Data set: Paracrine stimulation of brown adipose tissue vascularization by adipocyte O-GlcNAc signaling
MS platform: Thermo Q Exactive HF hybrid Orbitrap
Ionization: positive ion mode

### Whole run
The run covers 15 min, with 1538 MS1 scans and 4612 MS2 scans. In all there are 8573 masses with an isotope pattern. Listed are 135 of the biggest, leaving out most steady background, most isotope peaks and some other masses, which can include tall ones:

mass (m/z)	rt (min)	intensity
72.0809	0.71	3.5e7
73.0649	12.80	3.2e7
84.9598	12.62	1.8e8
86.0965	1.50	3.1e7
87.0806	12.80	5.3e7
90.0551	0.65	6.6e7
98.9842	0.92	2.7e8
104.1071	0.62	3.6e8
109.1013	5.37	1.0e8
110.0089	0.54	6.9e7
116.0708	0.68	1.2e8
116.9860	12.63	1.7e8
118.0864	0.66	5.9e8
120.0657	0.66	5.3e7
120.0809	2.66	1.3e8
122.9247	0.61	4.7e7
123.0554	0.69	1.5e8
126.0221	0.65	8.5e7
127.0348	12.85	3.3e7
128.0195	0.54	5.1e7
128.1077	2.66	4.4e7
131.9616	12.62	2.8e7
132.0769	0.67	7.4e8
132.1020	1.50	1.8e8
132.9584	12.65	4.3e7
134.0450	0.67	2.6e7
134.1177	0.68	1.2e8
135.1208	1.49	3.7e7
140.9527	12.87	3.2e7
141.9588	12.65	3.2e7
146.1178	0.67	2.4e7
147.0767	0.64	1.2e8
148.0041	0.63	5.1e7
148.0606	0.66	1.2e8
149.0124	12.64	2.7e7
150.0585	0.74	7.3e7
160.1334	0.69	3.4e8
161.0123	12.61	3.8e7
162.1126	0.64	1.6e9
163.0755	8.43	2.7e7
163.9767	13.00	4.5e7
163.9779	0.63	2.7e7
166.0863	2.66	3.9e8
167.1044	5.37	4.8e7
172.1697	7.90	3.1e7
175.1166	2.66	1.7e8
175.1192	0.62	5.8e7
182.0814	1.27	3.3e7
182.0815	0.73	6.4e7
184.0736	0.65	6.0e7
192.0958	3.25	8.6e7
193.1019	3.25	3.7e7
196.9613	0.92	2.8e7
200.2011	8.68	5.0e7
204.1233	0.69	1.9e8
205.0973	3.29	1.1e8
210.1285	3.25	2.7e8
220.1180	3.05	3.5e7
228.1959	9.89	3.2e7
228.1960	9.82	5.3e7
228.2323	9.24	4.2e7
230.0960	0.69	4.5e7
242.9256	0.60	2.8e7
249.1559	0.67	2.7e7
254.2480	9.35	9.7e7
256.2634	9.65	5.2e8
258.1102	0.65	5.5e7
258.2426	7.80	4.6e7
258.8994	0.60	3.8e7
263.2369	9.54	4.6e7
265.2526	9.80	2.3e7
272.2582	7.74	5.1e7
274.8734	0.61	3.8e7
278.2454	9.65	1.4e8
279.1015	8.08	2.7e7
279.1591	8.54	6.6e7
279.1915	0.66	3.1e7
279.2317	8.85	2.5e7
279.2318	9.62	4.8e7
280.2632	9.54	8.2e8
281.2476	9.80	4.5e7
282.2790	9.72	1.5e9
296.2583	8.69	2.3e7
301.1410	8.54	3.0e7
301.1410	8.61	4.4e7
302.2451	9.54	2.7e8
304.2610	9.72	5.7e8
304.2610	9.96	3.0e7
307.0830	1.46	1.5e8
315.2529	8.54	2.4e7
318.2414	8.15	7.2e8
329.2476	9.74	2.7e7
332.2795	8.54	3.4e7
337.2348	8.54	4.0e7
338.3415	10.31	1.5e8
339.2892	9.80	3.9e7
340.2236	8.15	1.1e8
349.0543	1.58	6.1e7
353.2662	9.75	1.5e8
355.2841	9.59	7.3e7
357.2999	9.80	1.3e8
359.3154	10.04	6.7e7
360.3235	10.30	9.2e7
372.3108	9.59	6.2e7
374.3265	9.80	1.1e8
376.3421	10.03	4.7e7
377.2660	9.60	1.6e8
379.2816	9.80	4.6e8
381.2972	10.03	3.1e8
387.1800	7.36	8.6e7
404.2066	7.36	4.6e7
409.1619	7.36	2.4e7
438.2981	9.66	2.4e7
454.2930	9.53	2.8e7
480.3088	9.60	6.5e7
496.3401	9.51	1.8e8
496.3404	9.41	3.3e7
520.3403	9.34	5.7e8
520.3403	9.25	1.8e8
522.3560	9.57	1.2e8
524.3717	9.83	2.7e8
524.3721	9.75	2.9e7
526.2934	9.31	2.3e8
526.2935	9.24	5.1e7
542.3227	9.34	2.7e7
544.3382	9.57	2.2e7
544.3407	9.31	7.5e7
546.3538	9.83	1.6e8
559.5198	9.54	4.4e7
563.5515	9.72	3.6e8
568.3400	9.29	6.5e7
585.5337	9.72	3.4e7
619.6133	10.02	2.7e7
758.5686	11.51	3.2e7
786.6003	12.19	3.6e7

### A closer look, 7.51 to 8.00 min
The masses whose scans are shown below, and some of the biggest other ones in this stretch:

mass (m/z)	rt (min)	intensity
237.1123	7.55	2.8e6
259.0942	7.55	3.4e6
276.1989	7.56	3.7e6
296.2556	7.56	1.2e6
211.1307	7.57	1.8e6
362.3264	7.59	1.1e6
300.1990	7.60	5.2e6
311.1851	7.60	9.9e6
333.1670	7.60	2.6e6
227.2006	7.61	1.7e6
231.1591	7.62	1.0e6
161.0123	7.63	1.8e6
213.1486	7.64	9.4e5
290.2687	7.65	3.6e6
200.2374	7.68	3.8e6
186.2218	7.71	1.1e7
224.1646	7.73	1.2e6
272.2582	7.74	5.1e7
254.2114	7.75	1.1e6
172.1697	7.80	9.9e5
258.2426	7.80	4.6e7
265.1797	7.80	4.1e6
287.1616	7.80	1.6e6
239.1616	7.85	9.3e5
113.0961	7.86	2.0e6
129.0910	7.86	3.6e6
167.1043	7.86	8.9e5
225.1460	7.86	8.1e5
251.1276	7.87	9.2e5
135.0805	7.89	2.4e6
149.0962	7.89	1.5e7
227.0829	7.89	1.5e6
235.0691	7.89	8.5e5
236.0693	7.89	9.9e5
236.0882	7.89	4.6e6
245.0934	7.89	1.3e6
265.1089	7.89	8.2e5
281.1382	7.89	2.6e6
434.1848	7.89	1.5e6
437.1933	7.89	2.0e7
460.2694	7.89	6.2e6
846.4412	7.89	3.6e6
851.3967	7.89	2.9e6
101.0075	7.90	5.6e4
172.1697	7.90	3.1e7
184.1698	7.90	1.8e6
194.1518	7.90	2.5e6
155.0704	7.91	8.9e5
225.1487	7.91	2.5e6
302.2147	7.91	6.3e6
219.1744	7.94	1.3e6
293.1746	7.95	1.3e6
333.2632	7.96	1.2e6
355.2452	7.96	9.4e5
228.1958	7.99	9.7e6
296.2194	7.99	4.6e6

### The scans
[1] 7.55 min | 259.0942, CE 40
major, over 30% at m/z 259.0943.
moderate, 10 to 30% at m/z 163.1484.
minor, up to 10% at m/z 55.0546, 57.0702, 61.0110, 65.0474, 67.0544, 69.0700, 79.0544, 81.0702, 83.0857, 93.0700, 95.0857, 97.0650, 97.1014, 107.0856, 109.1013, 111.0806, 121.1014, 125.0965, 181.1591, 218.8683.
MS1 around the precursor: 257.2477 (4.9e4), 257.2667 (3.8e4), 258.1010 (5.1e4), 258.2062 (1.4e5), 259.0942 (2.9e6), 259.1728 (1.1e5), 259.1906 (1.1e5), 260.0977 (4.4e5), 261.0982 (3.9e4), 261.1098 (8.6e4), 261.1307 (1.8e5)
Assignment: Ion formula C13H16NaO4+; adduct and structure open. Likely class: Benzene and substituted derivatives. This ion alone may not settle the call.
Peaks:
  55.0546 C4H7+
  57.0702 C4H9+
  67.0544 C5H7+
  69.0700 C5H9+
  79.0544 C6H7+
  81.0702 C6H9+
  83.0857 C6H11+
  93.0700 C7H9+
  95.0857 C7H11+
  97.0650 C6H9O+
  97.1014 C7H13+
  107.0856 C8H11+
  109.1013 C8H13+
  111.0806 C7H11O+
  121.1014 C9H13+
  125.0965 C8H13O+
  259.0943 precursor

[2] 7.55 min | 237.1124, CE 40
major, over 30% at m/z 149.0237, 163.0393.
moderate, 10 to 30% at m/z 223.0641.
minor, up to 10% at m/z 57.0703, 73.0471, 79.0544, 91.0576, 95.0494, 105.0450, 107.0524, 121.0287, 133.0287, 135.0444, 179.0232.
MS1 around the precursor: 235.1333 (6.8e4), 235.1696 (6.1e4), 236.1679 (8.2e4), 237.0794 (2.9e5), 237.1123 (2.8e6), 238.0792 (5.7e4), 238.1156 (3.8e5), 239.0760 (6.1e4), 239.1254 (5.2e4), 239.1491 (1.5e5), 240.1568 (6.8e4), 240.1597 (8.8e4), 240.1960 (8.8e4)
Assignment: Ion formula C13H17O4+; adduct and structure open.
Peaks:
  133.0287 C8H5O2+
  135.0444 C8H7O2+
  149.0237 C8H5O3+
  163.0393 C9H7O3+

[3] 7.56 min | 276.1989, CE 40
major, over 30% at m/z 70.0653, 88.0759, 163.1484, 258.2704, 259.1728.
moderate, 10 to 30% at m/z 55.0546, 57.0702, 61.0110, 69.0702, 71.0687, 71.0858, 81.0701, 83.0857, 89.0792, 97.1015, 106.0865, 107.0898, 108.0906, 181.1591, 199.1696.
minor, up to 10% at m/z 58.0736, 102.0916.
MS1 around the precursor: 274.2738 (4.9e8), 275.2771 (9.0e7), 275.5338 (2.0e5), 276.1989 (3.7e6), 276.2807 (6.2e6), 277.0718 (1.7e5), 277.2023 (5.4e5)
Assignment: Precursor loses NH3 to 259.1728. No formula scored well. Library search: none. The spectrum may be mixed.

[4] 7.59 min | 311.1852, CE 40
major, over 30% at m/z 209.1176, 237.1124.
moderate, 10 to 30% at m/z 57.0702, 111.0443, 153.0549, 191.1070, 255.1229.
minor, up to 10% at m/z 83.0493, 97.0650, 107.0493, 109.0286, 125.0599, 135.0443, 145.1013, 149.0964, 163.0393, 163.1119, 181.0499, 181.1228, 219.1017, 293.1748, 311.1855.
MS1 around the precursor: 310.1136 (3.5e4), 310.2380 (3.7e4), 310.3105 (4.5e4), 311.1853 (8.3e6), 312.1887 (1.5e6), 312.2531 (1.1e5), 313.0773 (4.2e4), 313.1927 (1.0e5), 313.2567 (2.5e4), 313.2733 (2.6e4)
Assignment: Ion C17H27O5+, likely [M+H]+ of C17H26O5; structure open.
Peaks:
  57.0702 C4H9+
  83.0493 C5H7O+
  111.0443 C6H7O2+
  125.0599 C7H9O2+
  153.0549 C8H9O3+
  163.1119 C11H15O+
  181.1228 C11H17O2+
  191.1070 C12H15O2+
  209.1176 C12H17O3+
  237.1124 C13H17O4+
  255.1229 C13H19O5+
  293.1748 C17H25O4+
  311.1855 precursor

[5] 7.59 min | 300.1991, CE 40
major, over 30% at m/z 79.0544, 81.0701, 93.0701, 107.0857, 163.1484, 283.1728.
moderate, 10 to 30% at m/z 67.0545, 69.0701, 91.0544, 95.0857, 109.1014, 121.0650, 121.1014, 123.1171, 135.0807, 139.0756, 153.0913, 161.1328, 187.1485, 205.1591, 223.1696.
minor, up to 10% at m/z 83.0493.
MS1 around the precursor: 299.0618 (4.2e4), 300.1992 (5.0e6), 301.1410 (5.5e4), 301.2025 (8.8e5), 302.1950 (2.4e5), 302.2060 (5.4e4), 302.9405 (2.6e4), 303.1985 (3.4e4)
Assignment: Ion formula C16H30NO2S+; adduct and structure open.
Peaks:
  67.0545 C5H7+
  69.0701 C5H9+
  79.0544 C6H7+
  81.0701 C6H9+
  83.0493 C5H7O+
  91.0544 C7H7+
  93.0701 C7H9+
  95.0857 C7H11+
  107.0857 C8H11+
  109.1014 C8H13+
  121.0650 C8H9O+
  121.1014 C9H13+
  123.1171 C9H15+
  135.0807 C9H11O+
  139.0756 C8H11O2+
  153.0913 C9H13O2+
  161.1328 C12H17+
  163.1484 C12H19+
  187.1485 C14H19+
  205.1591 C14H21O+
  223.1696 C14H23O2+
  283.1728 C16H27O2S+

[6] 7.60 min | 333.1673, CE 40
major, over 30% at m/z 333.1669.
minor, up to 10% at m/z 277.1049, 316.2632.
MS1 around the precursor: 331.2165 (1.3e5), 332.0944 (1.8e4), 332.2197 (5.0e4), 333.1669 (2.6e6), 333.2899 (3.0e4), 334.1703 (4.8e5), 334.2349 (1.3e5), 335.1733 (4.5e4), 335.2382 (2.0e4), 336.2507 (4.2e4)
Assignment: Appears at about the same time as scan 4, and the two masses fit one molecule, C17H26O5, as [M+H]+ there and [M+Na]+ here. So this ion is probably C17H26NaO5+.
Peaks:
  277.1049 C13H18NaO5+
  333.1669 precursor

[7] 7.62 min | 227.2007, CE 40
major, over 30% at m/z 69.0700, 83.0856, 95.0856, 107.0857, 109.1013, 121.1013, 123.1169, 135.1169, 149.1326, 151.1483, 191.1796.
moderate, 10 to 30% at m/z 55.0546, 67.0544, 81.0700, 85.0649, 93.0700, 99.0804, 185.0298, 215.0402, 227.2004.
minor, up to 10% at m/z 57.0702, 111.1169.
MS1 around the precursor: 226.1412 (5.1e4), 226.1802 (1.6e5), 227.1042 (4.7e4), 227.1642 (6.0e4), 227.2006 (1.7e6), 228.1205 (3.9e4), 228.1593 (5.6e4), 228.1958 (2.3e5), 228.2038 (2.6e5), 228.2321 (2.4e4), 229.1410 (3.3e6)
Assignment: Ion C14H27O2+, likely [M+H]+ of C14H26O2; structure open.
Peaks:
  55.0546 C4H7+
  57.0702 C4H9+
  67.0544 C5H7+
  69.0700 C5H9+
  81.0700 C6H9+
  83.0856 C6H11+
  85.0649 C5H9O+
  93.0700 C7H9+
  95.0856 C7H11+
  99.0804 C6H11O+
  107.0857 C8H11+
  109.1013 C8H13+
  111.1169 C8H15+
  121.1013 C9H13+
  123.1169 C9H15+
  149.1326 C11H17+
  151.1483 C11H19+
  191.1796 C14H23+
  227.2004 precursor

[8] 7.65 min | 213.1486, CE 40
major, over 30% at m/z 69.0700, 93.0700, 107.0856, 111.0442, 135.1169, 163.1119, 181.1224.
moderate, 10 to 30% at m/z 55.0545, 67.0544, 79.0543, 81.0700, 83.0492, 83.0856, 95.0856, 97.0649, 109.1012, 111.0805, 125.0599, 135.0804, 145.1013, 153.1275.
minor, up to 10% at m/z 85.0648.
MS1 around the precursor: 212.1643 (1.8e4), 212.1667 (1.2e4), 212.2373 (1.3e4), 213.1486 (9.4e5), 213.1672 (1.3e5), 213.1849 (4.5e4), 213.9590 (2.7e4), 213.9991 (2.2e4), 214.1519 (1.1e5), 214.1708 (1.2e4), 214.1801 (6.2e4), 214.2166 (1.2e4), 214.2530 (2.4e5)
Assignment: Ion C12H21O3+, likely [M+H]+ of C12H20O3; structure open.
Peaks:
  55.0545 C4H7+
  67.0544 C5H7+
  69.0700 C5H9+
  79.0543 C6H7+
  81.0700 C6H9+
  83.0492 C5H7O+
  83.0856 C6H11+
  85.0648 C5H9O+
  93.0700 C7H9+
  95.0856 C7H11+
  97.0649 C6H9O+
  107.0856 C8H11+
  109.1012 C8H13+
  111.0442 C6H7O2+
  111.0805 C7H11O+
  125.0599 C7H9O2+
  135.0804 C9H11O+
  135.1169 C10H15+
  145.1013 C11H13+
  153.1275 C10H17O+
  163.1119 C11H15O+
  181.1224 C11H17O2+

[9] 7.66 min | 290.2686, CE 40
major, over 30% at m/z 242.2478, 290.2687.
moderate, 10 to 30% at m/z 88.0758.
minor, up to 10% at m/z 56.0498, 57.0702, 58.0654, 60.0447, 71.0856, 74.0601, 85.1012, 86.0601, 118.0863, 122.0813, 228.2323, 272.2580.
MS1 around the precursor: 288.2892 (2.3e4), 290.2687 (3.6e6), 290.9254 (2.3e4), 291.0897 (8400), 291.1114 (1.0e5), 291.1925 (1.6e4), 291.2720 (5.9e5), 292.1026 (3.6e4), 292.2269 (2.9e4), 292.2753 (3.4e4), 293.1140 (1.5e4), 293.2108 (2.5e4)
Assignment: Ion C16H36NO3+, likely [M+H]+ of C16H35NO3; structure open.
Peaks:
  56.0498 C3H6N+
  57.0702 C4H9+
  58.0654 C3H8N+
  71.0856 C5H11+
  74.0601 C3H8NO+
  88.0758 C4H10NO+
  118.0863 C5H12NO2+
  122.0813 C4H12NO3+
  242.2478 C15H32NO+
  272.2580 C16H34NO2+
  290.2687 precursor
Structure candidates for C16H35NO3 [M+H]+, most likely first:
  N,N-bis(2-hydroxyethyl)dodecan-1-amine oxide, CCCCCCCCCCCC[N+]([O-])(CCO)CCO, p=0.49
  something else, p=0.51

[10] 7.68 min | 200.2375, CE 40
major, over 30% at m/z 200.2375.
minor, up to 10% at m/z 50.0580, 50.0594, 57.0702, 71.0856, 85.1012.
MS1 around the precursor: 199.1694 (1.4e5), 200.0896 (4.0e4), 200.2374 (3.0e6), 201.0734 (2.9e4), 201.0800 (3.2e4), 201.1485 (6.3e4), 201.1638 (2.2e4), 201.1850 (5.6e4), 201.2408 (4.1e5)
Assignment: Ion formula C13H30N+; adduct and structure open.
Peaks:
  57.0702 C4H9+
  71.0856 C5H11+
  85.1012 C6H13+
  200.2375 precursor

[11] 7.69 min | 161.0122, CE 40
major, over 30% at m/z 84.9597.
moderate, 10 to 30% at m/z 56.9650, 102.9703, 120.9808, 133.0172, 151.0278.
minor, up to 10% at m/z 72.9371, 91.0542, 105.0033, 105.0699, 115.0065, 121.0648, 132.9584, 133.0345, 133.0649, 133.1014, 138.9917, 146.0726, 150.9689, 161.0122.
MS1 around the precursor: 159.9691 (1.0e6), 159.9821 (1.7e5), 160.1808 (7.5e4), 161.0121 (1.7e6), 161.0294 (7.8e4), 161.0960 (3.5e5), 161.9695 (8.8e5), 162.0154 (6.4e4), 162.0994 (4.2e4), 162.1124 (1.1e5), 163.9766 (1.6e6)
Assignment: Probably not a sample metabolite as such: calcium adduct ion, CaC4H9O4+.

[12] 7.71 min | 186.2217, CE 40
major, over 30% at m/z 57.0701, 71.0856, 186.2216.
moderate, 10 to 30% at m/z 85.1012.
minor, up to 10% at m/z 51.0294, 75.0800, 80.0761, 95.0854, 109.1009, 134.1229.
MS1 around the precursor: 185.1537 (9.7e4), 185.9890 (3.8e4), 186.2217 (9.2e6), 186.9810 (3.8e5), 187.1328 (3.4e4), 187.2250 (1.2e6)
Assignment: Ion formula C12H28N+; adduct and structure open. Likely class: Organonitrogen compounds.
Peaks:
  57.0701 C4H9+
  71.0856 C5H11+
  85.1012 C6H13+
  186.2216 precursor

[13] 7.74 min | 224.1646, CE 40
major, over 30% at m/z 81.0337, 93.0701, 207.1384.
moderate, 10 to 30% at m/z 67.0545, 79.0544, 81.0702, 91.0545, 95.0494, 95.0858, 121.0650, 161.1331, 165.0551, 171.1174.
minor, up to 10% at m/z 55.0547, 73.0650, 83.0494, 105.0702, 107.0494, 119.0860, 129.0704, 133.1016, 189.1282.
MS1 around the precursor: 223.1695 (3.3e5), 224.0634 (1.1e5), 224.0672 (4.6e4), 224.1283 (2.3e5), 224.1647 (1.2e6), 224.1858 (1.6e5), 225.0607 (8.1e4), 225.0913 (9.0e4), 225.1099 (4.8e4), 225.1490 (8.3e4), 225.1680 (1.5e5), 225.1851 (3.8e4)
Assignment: Ion formula probably C13H22NO2+.
Peaks:
  55.0547 C4H7+
  67.0545 C5H7+
  73.0650 C4H9O+
  79.0544 C6H7+
  81.0337 C5H5O+
  81.0702 C6H9+
  83.0494 C5H7O+
  91.0545 C7H7+
  93.0701 C7H9+
  95.0494 C6H7O+
  95.0858 C7H11+
  105.0702 C8H9+
  107.0494 C7H7O+
  119.0860 C9H11+
  121.0650 C8H9O+
  129.0704 C10H9+
  133.1016 C10H13+
  161.1331 C12H17+
  171.1174 C13H15+
  189.1282 C13H17O+
  207.1384 C13H19O2+

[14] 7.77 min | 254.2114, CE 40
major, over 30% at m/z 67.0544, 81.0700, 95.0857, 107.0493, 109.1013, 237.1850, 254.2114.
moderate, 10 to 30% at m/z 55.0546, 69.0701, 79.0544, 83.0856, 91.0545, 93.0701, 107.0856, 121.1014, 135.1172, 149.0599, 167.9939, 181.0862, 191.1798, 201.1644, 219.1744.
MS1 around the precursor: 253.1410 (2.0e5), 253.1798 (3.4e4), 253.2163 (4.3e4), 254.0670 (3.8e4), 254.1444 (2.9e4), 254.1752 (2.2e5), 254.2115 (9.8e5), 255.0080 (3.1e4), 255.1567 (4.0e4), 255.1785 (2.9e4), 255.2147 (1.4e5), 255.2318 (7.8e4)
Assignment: Ion formula C15H28NO2+; adduct and structure open.
Peaks:
  55.0546 C4H7+
  67.0544 C5H7+
  69.0701 C5H9+
  79.0544 C6H7+
  81.0700 C6H9+
  83.0856 C6H11+
  91.0545 C7H7+
  93.0701 C7H9+
  95.0857 C7H11+
  107.0493 C7H7O+
  107.0856 C8H11+
  109.1013 C8H13+
  121.1014 C9H13+
  135.1172 C10H15+
  191.1798 C14H23+
  201.1644 C15H21+
  219.1744 C15H23O+
  237.1850 C15H25O2+
  254.2114 precursor

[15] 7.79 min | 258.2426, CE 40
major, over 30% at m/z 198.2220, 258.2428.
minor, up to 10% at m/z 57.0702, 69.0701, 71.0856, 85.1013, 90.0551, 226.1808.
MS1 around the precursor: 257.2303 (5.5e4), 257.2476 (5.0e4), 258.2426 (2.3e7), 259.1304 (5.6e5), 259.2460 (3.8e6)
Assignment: [M+H]+ of C15H31NO2; a weak lead is 3-(dodecylamino)propanoic acid, CCCCCCCCCCCCNCCC(=O)O or something close to it. Likely class: Carboxylic acids and derivatives.
Peaks:
  57.0702 C4H9+
  198.2220 C13H28N+
  258.2428 precursor

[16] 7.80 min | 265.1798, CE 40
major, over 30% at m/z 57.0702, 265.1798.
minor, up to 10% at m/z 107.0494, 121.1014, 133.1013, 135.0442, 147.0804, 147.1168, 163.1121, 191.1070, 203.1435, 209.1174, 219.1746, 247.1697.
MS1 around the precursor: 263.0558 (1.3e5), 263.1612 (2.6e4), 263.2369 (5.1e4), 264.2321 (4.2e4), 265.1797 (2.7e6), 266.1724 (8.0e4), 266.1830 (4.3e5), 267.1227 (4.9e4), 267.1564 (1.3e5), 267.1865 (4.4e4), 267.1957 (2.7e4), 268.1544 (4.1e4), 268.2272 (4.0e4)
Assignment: Ion formula C16H25O3+; adduct and structure open.
Peaks:
  57.0702 C4H9+
  135.0442 C8H7O2+
  163.1121 C11H15O+
  191.1070 C12H15O2+
  203.1435 C14H19O+
  209.1174 C12H17O3+
  219.1746 C15H23O+
  265.1798 precursor

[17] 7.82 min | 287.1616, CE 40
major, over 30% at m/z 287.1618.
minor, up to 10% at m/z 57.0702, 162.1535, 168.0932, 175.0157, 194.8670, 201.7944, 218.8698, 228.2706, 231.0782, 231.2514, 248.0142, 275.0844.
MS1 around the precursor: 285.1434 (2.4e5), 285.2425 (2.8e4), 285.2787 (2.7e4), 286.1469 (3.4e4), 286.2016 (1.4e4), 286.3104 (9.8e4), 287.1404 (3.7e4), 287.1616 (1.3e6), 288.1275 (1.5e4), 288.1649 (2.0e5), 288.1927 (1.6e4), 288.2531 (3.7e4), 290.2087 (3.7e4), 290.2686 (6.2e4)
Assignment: Ion formula C16H24NaO3+; adduct and structure open. This ion alone may not settle the call.

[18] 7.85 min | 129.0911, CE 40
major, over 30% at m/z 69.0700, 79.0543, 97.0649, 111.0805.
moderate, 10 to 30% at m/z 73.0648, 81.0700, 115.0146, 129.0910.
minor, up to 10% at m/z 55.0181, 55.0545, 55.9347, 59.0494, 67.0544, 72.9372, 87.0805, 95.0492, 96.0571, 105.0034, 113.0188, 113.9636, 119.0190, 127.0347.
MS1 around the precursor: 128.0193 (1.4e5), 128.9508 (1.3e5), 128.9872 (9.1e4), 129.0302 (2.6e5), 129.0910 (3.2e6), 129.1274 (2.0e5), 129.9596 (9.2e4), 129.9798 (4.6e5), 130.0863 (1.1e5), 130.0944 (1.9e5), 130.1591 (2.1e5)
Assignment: Ion C7H13O2+, likely [M+H]+ of C7H12O2; structure open.
Peaks:
  55.0545 C4H7+
  59.0494 C3H7O+
  69.0700 C5H9+
  73.0648 C4H9O+
  79.0543 C6H7+
  81.0700 C6H9+
  87.0805 C5H11O+
  97.0649 C6H9O+
  111.0805 C7H11O+
  129.0910 precursor
Structure candidates for C7H12O2 [M+H]+, most likely first:
  2-methoxycyclohexanone, COC1CCCCC1=O, p=0.04
  4-methoxy-4-methylpent-1-en-3-one, C=CC(=O)C(C)(C)OC, p=0.03
  2-methoxy-2,4-dimethylcyclobutan-1-one, COC1(C)CC(C)C1=O, p=0.03
  something else, p=0.90

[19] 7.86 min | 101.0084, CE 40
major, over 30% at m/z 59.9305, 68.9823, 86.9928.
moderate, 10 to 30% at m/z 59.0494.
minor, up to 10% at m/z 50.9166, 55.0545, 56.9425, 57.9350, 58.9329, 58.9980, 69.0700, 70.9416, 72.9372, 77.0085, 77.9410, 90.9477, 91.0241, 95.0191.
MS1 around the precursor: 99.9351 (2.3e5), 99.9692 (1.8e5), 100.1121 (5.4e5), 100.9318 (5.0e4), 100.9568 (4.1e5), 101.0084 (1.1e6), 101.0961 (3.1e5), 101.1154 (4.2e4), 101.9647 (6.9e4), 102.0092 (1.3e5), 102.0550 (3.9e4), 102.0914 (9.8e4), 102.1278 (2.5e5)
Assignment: Probably not a sample metabolite as such: magnesium adduct ion, MgC2H5O3+.

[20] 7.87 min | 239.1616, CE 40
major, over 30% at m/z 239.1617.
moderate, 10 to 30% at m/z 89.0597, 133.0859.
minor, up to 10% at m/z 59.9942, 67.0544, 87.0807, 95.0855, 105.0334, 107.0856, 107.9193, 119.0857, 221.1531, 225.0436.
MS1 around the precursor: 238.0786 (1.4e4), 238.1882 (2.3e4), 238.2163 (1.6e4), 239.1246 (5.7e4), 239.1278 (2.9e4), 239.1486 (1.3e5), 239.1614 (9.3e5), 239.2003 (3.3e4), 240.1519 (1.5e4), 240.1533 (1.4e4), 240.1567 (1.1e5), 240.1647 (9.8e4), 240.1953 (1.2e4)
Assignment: No formula scored well. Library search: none.

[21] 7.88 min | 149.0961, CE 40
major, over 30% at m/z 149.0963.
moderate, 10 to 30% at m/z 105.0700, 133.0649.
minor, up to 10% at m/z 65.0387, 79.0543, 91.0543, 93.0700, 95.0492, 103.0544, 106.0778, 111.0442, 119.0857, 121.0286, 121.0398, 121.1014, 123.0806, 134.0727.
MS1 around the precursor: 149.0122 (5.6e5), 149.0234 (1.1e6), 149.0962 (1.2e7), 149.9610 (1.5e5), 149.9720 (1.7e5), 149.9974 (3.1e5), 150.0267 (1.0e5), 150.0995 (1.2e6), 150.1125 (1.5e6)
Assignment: Ion formula C10H13O+; adduct and structure open.
Peaks:
  65.0387 C5H5+
  79.0543 C6H7+
  91.0543 C7H7+
  93.0700 C7H9+
  103.0544 C8H7+
  105.0700 C8H9+
  106.0778 C8H10+•
  119.0857 C9H11+
  121.1014 C9H13+
  123.0806 C8H11O+
  133.0649 C9H9O+
  149.0963 precursor

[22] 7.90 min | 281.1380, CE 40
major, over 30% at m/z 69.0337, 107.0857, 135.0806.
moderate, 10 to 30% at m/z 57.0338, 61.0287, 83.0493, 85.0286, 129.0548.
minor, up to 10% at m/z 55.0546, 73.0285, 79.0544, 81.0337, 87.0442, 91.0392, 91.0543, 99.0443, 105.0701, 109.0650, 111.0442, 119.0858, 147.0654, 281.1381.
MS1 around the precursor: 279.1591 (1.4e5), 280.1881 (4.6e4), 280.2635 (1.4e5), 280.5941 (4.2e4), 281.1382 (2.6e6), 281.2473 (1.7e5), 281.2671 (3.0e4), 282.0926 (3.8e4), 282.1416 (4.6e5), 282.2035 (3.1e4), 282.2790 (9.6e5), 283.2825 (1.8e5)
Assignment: Ion formula C15H21O5+; adduct and structure open.
Peaks:
  55.0546 C4H7+
  57.0338 C3H5O+
  61.0287 C2H5O2+
  69.0337 C4H5O+
  81.0337 C5H5O+
  83.0493 C5H7O+
  85.0286 C4H5O2+
  91.0392 C3H7O3+
  91.0543 C7H7+
  105.0701 C8H9+
  107.0857 C8H11+
  109.0650 C7H9O+
  111.0442 C6H7O2+
  119.0858 C9H11+
  129.0548 C6H9O3+
  135.0806 C9H11O+
  147.0654 C6H11O4+
  281.1381 precursor
Structure candidates for C15H22O6 [M+H-H2O]+, most likely first:
  Cc1ccc(C2OC(CO)C(O)C(C(O)CO)O2)cc1C, p=0.27
  Cc1ccc(C2OCC(O)C(C(O)C(O)CO)O2)cc1C, p=0.09
  Cc1ccc(C2OCC(O)C(C(O)C(O)CO)O2)c(C)c1, p=0.07
  something else, p=0.57

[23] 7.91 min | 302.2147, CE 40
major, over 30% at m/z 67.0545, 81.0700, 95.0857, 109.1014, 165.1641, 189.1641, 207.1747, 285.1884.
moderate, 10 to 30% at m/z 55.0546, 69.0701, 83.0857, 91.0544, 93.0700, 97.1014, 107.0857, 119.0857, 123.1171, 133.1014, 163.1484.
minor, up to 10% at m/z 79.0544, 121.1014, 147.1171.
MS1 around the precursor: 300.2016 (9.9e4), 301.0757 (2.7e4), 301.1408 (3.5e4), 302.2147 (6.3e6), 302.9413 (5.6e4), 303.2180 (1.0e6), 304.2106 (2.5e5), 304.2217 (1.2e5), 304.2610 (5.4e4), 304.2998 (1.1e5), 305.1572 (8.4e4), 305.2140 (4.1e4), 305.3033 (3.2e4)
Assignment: Ion formula probably C16H32NO2S+.
Peaks:
  55.0546 C4H7+
  67.0545 C5H7+
  69.0701 C5H9+
  79.0544 C6H7+
  81.0700 C6H9+
  83.0857 C6H11+
  91.0544 C7H7+
  93.0700 C7H9+
  95.0857 C7H11+
  97.1014 C7H13+
  107.0857 C8H11+
  109.1014 C8H13+
  119.0857 C9H11+
  121.1014 C9H13+
  123.1171 C9H15+
  133.1014 C10H13+
  147.1171 C11H15+
  163.1484 C12H19+
  165.1641 C12H21+
  189.1641 C14H21+
  207.1747 C14H23O+
  285.1884 C16H29O2S+

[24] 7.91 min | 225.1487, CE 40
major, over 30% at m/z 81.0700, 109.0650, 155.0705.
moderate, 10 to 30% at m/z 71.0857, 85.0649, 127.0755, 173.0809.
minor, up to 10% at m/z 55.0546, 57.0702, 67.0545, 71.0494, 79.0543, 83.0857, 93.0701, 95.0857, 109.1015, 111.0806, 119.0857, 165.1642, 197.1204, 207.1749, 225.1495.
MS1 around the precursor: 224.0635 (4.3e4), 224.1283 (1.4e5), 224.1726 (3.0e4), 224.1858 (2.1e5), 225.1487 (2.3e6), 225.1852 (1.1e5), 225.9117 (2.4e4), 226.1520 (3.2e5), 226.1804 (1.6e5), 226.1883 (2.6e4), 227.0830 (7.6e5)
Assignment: Ion formula C13H21O3+; adduct and structure open.
Peaks:
  57.0702 C4H9+
  71.0494 C4H7O+
  71.0857 C5H11+
  79.0543 C6H7+
  81.0700 C6H9+
  83.0857 C6H11+
  85.0649 C5H9O+
  95.0857 C7H11+
  109.0650 C7H9O+
  109.1015 C8H13+
  111.0806 C7H11O+
  127.0755 C7H11O2+
  155.0705 C8H11O3+
  225.1495 precursor

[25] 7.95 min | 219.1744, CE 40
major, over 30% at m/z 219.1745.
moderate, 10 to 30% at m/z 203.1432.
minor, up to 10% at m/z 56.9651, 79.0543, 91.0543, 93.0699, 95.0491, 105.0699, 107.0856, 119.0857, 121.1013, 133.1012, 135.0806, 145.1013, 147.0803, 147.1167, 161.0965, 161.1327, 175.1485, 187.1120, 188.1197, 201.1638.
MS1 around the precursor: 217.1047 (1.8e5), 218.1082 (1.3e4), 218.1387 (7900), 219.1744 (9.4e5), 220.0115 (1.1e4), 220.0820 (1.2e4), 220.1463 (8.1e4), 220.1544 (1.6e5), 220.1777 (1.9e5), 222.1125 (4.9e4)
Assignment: Ion formula C15H23O+; adduct and structure open. Likely class: Benzene and substituted derivatives.
Peaks:
  95.0491 C6H7O+
  105.0699 C8H9+
  107.0856 C8H11+
  119.0857 C9H11+
  121.1013 C9H13+
  133.1012 C10H13+
  135.0806 C9H11O+
  145.1013 C11H13+
  147.1167 C11H15+
  161.1327 C12H17+
  175.1485 C13H19+
  203.1432 C14H19O+
  219.1745 precursor

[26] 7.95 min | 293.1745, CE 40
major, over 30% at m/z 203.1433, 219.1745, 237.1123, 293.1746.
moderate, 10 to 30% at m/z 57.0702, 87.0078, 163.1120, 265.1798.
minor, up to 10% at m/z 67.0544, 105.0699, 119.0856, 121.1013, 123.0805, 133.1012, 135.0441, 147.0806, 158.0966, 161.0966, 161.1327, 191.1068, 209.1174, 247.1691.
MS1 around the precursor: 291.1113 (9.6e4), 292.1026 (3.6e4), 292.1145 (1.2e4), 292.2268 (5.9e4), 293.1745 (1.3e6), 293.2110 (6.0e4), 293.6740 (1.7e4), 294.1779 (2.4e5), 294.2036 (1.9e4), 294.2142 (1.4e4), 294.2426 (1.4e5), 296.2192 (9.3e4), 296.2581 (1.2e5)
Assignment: Ion C17H25O4+, likely [M+H]+ of C17H24O4; structure open.
Peaks:
  57.0702 C4H9+
  87.0078 C3H3O3+
  121.1013 C9H13+
  123.0805 C8H11O+
  147.0806 C10H11O+
  163.1120 C11H15O+
  191.1068 C12H15O2+
  203.1433 C14H19O+
  209.1174 C12H17O3+
  219.1745 C15H23O+
  237.1123 C13H17O4+
  247.1691 C16H23O2+
  265.1798 C16H25O3+
  293.1746 precursor
Structure candidates for C17H24O4 [M+H]+, most likely first:
  3-(3,5-ditert-butyl-4-hydroxyphenyl)-2-oxopropanoic acid, CC(C)(C)c1cc(CC(=O)C(=O)O)cc(C(C)(C)C)c1O, p=0.48
  something else, p=0.52

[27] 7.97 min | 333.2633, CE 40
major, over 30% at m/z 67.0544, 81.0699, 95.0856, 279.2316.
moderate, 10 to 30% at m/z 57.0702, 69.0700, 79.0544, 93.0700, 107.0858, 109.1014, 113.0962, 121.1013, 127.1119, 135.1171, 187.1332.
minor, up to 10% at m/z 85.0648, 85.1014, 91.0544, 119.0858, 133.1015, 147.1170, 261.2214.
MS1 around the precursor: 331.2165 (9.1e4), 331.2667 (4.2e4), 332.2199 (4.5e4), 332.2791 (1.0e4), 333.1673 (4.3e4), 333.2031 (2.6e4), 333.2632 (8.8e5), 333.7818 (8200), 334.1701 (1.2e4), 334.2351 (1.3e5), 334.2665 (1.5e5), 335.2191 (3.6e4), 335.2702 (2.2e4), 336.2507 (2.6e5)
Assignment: Ion C18H37O5+, likely [M+H]+ of C18H36O5; structure open. Likely class: Fatty Acyls.
Peaks:
  57.0702 C4H9+
  67.0544 C5H7+
  69.0700 C5H9+
  79.0544 C6H7+
  81.0699 C6H9+
  85.0648 C5H9O+
  85.1014 C6H13+
  91.0544 C7H7+
  93.0700 C7H9+
  95.0856 C7H11+
  107.0858 C8H11+
  109.1014 C8H13+
  113.0962 C7H13O+
  119.0858 C9H11+
  121.1013 C9H13+
  127.1119 C8H15O+
  133.1015 C10H13+
  135.1171 C10H15+
  147.1170 C11H15+
  187.1332 C10H19O3+
  261.2214 C18H29O+
  279.2316 C18H31O2+
Structure candidates for C18H36O5 [M+H]+, most likely first:
  CCCCCC(O)C(O)CC(O)CCCCCCCCC(=O)O (in silico), p=0.05
  9,10,13-trihydroxystearic acid, CCCCCC(O)CCC(O)C(O)CCCCCCCC(=O)O, p=0.04
  9,12,13-trihydroxyoctadecanoic acid, CCCCCC(O)C(O)CCC(O)CCCCCCCC(=O)O (in silico), p=0.03
  something else, p=0.88

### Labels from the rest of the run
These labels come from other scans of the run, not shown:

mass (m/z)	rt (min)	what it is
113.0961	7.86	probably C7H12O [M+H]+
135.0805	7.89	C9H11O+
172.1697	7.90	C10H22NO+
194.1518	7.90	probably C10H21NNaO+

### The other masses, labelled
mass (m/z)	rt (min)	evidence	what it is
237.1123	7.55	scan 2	C13H17O4+
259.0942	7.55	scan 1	probably C13H16NaO4+
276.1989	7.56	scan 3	unassigned
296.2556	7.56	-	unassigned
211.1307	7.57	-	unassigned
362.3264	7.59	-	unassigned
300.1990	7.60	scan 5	C16H30NO2S+
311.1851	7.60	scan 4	probably C17H26O5 [M+H]+
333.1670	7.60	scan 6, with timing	probably [M+Na]+ of the molecule that gives 311.1851 (C17H26O5)
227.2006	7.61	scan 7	probably C14H26O2 [M+H]+
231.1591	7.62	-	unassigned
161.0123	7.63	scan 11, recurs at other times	probably a calcium adduct ion (perhaps background, or a peak's tail)
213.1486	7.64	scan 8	probably C12H20O3 [M+H]+
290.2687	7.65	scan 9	probably C16H35NO3 [M+H]+
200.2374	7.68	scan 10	C13H30N+
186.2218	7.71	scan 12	C12H28N+
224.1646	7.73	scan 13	tentatively C13H22NO2+
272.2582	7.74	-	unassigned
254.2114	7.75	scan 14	C15H28NO2+
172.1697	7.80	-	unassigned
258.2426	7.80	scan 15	tentatively 3-(dodecylamino)propanoic acid or an isomer, C15H31NO2 [M+H]+, usually a lab contaminant
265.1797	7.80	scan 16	C16H25O3+
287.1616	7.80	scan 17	probably C16H24NaO3+
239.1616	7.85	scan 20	unassigned
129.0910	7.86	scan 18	probably C7H12O2 [M+H]+
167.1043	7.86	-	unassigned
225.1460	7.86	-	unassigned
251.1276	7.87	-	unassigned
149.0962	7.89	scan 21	C10H13O+
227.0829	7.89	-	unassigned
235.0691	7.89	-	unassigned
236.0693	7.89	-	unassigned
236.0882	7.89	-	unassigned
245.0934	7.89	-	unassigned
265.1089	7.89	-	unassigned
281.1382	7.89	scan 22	C15H21O5+
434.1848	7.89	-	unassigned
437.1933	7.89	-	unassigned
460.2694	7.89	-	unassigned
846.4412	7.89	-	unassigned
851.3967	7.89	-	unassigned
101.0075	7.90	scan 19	probably a magnesium adduct ion
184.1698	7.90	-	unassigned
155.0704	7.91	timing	probably an in-source fragment of the molecule that gives 225.1487 (C13H21O3+)
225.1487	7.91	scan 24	C13H21O3+
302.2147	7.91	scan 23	tentatively C16H32NO2S+
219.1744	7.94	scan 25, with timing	C15H23O+, probably an in-source fragment of the molecule that gives 293.1746 (C17H24O4)
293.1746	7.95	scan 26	probably C17H24O4 [M+H]+
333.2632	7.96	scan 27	probably C18H36O5 [M+H]+
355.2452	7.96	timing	probably [M+Na]+ of the molecule that gives 333.2632 (C18H36O5)
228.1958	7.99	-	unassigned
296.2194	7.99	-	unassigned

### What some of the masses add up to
- At 7.60 min, 2 masses probably come from one molecule, C17H26O5: 311.1851 [M+H]+ and 333.1670 [M+Na]+.
- At 7.95 min, 2 masses probably come from one molecule, C17H24O4: 293.1746 [M+H]+ and 219.1744 fragment.
- At 7.96 min, 2 masses probably come from one molecule, C18H36O5: 333.2632 [M+H]+ and 355.2452 [M+Na]+.